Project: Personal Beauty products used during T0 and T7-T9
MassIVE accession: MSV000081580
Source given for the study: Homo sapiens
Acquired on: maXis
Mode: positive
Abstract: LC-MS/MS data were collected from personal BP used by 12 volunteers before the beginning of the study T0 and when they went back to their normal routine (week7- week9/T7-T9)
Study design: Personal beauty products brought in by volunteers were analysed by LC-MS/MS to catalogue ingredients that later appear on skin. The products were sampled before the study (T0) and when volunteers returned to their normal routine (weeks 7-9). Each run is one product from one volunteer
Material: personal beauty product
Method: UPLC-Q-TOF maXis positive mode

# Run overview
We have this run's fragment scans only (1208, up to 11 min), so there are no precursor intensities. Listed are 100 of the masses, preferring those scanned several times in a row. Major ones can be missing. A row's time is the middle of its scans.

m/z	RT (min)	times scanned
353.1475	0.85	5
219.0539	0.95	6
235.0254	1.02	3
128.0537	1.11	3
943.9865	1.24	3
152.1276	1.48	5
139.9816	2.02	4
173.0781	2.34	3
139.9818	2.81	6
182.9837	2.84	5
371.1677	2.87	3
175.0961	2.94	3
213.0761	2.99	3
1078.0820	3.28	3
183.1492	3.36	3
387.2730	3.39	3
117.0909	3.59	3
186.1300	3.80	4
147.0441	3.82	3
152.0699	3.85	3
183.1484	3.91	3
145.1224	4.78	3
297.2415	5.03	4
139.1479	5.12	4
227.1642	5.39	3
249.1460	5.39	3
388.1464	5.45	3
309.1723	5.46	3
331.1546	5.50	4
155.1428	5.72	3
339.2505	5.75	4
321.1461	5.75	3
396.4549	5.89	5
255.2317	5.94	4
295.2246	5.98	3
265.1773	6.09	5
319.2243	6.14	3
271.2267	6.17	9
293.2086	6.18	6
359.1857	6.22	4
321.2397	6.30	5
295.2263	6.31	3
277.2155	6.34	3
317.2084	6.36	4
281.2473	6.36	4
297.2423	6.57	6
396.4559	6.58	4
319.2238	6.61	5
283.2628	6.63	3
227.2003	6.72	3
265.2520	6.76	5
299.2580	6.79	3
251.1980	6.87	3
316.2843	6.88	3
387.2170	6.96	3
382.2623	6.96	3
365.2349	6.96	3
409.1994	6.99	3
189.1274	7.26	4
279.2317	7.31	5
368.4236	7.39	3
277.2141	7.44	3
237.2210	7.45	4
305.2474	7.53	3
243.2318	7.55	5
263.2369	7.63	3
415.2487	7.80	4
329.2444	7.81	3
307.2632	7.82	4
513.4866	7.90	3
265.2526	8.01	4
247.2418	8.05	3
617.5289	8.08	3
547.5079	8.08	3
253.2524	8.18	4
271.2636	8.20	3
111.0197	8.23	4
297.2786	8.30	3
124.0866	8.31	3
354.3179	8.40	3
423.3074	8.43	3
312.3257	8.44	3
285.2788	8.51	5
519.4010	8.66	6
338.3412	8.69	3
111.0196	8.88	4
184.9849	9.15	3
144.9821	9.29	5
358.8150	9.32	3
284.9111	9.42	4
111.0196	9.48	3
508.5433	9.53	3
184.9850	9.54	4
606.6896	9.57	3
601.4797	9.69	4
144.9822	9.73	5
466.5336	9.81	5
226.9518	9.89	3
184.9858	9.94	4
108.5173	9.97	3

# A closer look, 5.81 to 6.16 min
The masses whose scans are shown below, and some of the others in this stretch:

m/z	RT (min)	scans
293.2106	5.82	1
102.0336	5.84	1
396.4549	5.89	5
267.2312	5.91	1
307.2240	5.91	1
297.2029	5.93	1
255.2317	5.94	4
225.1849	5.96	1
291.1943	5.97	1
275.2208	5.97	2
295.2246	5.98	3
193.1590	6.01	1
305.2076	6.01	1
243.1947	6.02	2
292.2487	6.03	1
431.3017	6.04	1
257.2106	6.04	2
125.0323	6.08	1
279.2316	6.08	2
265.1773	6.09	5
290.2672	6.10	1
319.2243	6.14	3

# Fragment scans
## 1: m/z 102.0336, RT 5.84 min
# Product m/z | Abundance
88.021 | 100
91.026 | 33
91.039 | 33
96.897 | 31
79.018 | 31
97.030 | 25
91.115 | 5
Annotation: No annotation.

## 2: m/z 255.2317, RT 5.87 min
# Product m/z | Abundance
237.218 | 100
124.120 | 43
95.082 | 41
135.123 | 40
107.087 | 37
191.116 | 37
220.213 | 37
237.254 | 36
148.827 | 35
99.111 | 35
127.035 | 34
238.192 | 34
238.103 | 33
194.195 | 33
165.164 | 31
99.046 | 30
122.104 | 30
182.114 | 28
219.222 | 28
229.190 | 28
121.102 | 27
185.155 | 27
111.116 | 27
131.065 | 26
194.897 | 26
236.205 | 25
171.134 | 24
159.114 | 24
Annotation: Best ion formula, uncertain: C16H31O2+. Much of the strong signal is not assigned to this ion.

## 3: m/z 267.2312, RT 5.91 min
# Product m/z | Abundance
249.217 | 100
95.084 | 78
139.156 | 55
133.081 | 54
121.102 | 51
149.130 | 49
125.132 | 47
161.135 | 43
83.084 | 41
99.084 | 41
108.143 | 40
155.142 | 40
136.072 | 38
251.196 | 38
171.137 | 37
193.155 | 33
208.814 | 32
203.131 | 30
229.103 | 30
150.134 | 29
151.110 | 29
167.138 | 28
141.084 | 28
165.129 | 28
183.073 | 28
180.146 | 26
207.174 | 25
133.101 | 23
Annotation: Low-mass fragments fit 165.129 C11H17O+, 125.132 C9H17+, 121.102 C9H13+.

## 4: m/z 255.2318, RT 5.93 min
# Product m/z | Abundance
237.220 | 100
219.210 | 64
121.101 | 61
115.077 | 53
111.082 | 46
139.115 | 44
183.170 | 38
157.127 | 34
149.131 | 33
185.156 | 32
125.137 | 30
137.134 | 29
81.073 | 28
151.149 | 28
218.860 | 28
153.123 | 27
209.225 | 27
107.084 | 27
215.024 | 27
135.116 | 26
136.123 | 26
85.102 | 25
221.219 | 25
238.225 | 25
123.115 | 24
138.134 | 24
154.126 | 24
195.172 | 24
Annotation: Composition C16H31O2+; not identified further. Much of the strong signal is not assigned to this ion.

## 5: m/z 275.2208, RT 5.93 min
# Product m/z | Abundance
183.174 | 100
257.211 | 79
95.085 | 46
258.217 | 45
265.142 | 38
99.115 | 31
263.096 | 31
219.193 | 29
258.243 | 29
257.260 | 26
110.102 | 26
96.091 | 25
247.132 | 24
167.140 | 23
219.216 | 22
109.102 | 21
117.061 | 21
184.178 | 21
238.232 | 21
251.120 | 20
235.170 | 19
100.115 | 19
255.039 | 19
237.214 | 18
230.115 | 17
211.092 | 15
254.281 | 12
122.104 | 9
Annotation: A weak lead: MG 12:0, C15H30O4, [M+H]+. Much of the strong signal is not assigned to this ion.

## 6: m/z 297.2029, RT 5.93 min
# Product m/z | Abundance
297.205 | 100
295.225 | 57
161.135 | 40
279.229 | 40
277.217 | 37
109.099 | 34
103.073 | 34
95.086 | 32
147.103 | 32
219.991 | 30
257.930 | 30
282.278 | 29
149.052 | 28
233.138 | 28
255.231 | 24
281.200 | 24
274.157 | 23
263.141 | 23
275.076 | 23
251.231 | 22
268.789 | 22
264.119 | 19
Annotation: Comes out with scan 5, and the two masses fit one molecule, C15H30O4, as [M+H]+ there and [M+Na]+ here. That would make the ion C15H30NaO4+.

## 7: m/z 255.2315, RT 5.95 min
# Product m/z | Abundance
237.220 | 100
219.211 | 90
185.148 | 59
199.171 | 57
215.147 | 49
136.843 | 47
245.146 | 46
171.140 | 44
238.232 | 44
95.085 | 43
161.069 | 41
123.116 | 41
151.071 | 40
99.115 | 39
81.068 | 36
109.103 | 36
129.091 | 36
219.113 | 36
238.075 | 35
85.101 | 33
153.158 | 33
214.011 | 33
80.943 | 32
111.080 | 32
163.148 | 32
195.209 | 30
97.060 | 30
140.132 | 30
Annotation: Composition C16H31O2+; not identified further. Much of the strong signal is not assigned to this ion.

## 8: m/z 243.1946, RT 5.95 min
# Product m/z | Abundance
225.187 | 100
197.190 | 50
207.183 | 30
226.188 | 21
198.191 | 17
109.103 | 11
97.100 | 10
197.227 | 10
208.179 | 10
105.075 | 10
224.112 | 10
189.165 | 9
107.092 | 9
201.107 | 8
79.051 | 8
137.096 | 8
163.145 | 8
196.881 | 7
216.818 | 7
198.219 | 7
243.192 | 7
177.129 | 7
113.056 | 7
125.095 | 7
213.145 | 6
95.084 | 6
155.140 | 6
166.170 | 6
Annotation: Best ion formula, uncertain: C14H27O3+.

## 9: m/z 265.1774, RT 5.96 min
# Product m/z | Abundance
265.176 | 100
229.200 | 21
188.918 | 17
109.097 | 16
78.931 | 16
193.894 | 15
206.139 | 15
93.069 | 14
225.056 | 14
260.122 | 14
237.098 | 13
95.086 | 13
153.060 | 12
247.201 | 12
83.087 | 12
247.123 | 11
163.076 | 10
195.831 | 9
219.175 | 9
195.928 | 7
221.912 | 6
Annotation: Best ion formula, uncertain: C14H26NaO3+. This ion alone may not settle the call. Much of the strong signal is not assigned to this ion.

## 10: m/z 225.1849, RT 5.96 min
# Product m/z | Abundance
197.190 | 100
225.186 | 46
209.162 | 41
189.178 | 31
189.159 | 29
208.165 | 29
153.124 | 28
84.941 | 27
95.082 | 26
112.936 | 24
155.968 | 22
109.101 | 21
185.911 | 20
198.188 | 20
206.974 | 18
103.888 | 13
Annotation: Best ion formula, uncertain: C14H25O2+. This ion alone may not settle the call. Much of the strong signal is not assigned to this ion.

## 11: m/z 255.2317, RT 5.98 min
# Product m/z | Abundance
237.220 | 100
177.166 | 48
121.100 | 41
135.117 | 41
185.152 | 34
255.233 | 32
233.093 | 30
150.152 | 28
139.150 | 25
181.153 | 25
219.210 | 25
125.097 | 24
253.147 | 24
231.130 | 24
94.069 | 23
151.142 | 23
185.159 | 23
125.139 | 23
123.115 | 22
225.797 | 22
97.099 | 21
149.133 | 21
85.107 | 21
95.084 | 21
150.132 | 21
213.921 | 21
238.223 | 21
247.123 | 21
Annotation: Composition C16H31O2+; not identified further. Much of the strong signal is not assigned to this ion.

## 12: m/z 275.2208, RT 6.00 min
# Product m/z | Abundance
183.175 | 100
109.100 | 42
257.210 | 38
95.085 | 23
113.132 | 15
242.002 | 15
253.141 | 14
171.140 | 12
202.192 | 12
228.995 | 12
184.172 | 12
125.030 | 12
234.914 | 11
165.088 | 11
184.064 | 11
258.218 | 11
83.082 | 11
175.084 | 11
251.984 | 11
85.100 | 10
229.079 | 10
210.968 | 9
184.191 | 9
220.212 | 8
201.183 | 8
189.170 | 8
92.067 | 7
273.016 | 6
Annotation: A weak lead: MG 12:0, C15H30O4, [M+H]+.
Fragment ions: 257.210 = C15H29O3+ (loss of H2O); 201.183 = C12H25O2+ (loss of C3H6O2); 183.175 = C12H23O+ (loss of C3H8O3); 113.132 = C8H17+; 109.100 = C8H13+; 95.085 = C7H11+; 85.100 = C6H13+

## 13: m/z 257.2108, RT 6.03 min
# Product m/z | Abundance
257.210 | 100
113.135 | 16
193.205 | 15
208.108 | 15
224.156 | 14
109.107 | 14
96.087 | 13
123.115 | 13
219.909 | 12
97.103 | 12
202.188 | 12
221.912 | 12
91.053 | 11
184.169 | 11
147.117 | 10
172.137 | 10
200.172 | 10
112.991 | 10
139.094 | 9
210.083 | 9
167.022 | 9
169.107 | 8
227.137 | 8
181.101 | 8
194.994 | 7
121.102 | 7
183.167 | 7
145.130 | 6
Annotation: Best ion formula, uncertain: C15H29O3+. A better scan would help confirm this. Much of the strong signal is not assigned to this ion.

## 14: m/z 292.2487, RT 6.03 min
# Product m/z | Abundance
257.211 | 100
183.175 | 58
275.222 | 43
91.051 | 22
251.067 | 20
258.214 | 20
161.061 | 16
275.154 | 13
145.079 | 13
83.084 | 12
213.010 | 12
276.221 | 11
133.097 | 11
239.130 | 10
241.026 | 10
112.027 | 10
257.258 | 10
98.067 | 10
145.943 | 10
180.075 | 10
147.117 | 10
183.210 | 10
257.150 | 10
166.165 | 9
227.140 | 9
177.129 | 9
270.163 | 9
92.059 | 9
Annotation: Comes out with scan 5, and together they fit one molecule, C15H30O4, as [M+H]+ there and [M+NH4]+ here. Probably MG 12:0, C15H30O4, as [M+NH4]+.

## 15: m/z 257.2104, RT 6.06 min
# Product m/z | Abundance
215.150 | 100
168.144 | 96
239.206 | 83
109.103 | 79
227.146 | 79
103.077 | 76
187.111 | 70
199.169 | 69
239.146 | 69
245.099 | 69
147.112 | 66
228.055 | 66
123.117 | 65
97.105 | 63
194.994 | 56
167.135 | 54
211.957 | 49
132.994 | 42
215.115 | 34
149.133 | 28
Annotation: Best ion formula, uncertain: C15H29O3+. A better scan would help confirm this. Much of the strong signal is not assigned to this ion.

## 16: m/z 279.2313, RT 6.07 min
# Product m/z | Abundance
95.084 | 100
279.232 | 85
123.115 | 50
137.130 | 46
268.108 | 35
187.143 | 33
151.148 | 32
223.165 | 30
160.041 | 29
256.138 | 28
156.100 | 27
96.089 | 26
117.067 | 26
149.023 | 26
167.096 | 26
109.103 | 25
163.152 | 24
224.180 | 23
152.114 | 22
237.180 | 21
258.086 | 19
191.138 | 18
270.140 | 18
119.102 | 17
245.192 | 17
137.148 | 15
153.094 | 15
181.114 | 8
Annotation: Best ion formula, uncertain: C18H31O2+. A better scan would help confirm this. Much of the strong signal is not assigned to this ion.

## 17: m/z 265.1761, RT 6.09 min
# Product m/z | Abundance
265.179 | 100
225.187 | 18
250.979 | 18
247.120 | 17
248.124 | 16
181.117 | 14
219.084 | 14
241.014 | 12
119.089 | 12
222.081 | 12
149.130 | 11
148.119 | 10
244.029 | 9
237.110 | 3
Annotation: Best ion formula, uncertain: C14H26NaO3+. This ion alone may not settle the call.

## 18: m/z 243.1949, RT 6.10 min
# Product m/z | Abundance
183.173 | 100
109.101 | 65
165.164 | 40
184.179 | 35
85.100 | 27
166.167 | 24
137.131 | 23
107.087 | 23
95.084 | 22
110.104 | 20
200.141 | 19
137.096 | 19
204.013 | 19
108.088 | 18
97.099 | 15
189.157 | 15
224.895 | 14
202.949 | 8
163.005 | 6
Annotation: Best ion formula, uncertain: C14H27O3+.
Fragment ions: 183.173 = C12H23O+ (loss of C2H4O2); 165.164 = C12H21+ (loss of C2H6O3); 137.131 = C10H17+; 109.101 = C8H13+; 95.084 = C7H11+; 85.100 = C6H13+

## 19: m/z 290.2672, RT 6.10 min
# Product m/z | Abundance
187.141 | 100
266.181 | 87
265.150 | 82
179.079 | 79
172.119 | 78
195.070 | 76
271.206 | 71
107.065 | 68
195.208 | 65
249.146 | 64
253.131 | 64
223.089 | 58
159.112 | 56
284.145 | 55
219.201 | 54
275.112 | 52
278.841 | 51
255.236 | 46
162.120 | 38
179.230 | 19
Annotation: Best ion formula, uncertain: C16H36NO3+. A better scan would help confirm this. Much of the strong signal is not assigned to this ion.

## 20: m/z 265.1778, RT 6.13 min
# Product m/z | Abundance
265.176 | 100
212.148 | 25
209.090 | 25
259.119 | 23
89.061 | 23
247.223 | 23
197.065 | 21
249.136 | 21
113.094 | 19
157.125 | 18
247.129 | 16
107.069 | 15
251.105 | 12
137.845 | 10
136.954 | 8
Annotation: Best ion formula, uncertain: C14H26NaO3+. This ion alone may not settle the call. Much of the strong signal is not assigned to this ion.

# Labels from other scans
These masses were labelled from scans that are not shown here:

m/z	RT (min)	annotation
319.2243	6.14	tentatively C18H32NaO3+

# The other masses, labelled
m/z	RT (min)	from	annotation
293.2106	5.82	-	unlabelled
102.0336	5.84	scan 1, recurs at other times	unlabelled (perhaps background, or a peak's tail)
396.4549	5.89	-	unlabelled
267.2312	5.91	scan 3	unlabelled
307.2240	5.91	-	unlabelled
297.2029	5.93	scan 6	probably C15H30NaO4+ (the spectrum may be mixed)
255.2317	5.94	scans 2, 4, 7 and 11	tentatively C16H31O2+ (the spectrum may be mixed)
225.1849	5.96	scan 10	tentatively C14H25O2+ (the spectrum may be mixed)
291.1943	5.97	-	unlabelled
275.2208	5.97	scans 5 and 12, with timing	probably [M+H]+ of the molecule that gives 292.2487 (likely MG 12:0)
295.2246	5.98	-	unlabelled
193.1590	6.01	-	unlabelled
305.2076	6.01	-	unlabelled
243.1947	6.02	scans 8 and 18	tentatively C14H27O3+
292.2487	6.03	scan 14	likely MG 12:0, C15H30O4 [M+NH4]+
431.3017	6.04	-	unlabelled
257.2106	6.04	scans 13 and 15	tentatively C15H29O3+ (the spectrum may be mixed)
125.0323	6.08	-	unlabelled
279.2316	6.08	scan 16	tentatively C18H31O2+ (the spectrum may be mixed)
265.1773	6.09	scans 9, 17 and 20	tentatively C14H26NaO3+ (the spectrum may be mixed)
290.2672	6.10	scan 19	tentatively C16H36NO3+ (the spectrum may be mixed)

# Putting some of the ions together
- At 6.03 min, 2 masses probably come from one molecule, likely MG 12:0 (C15H30O4): 292.2487 [M+NH4]+ and 275.2208 [M+H]+.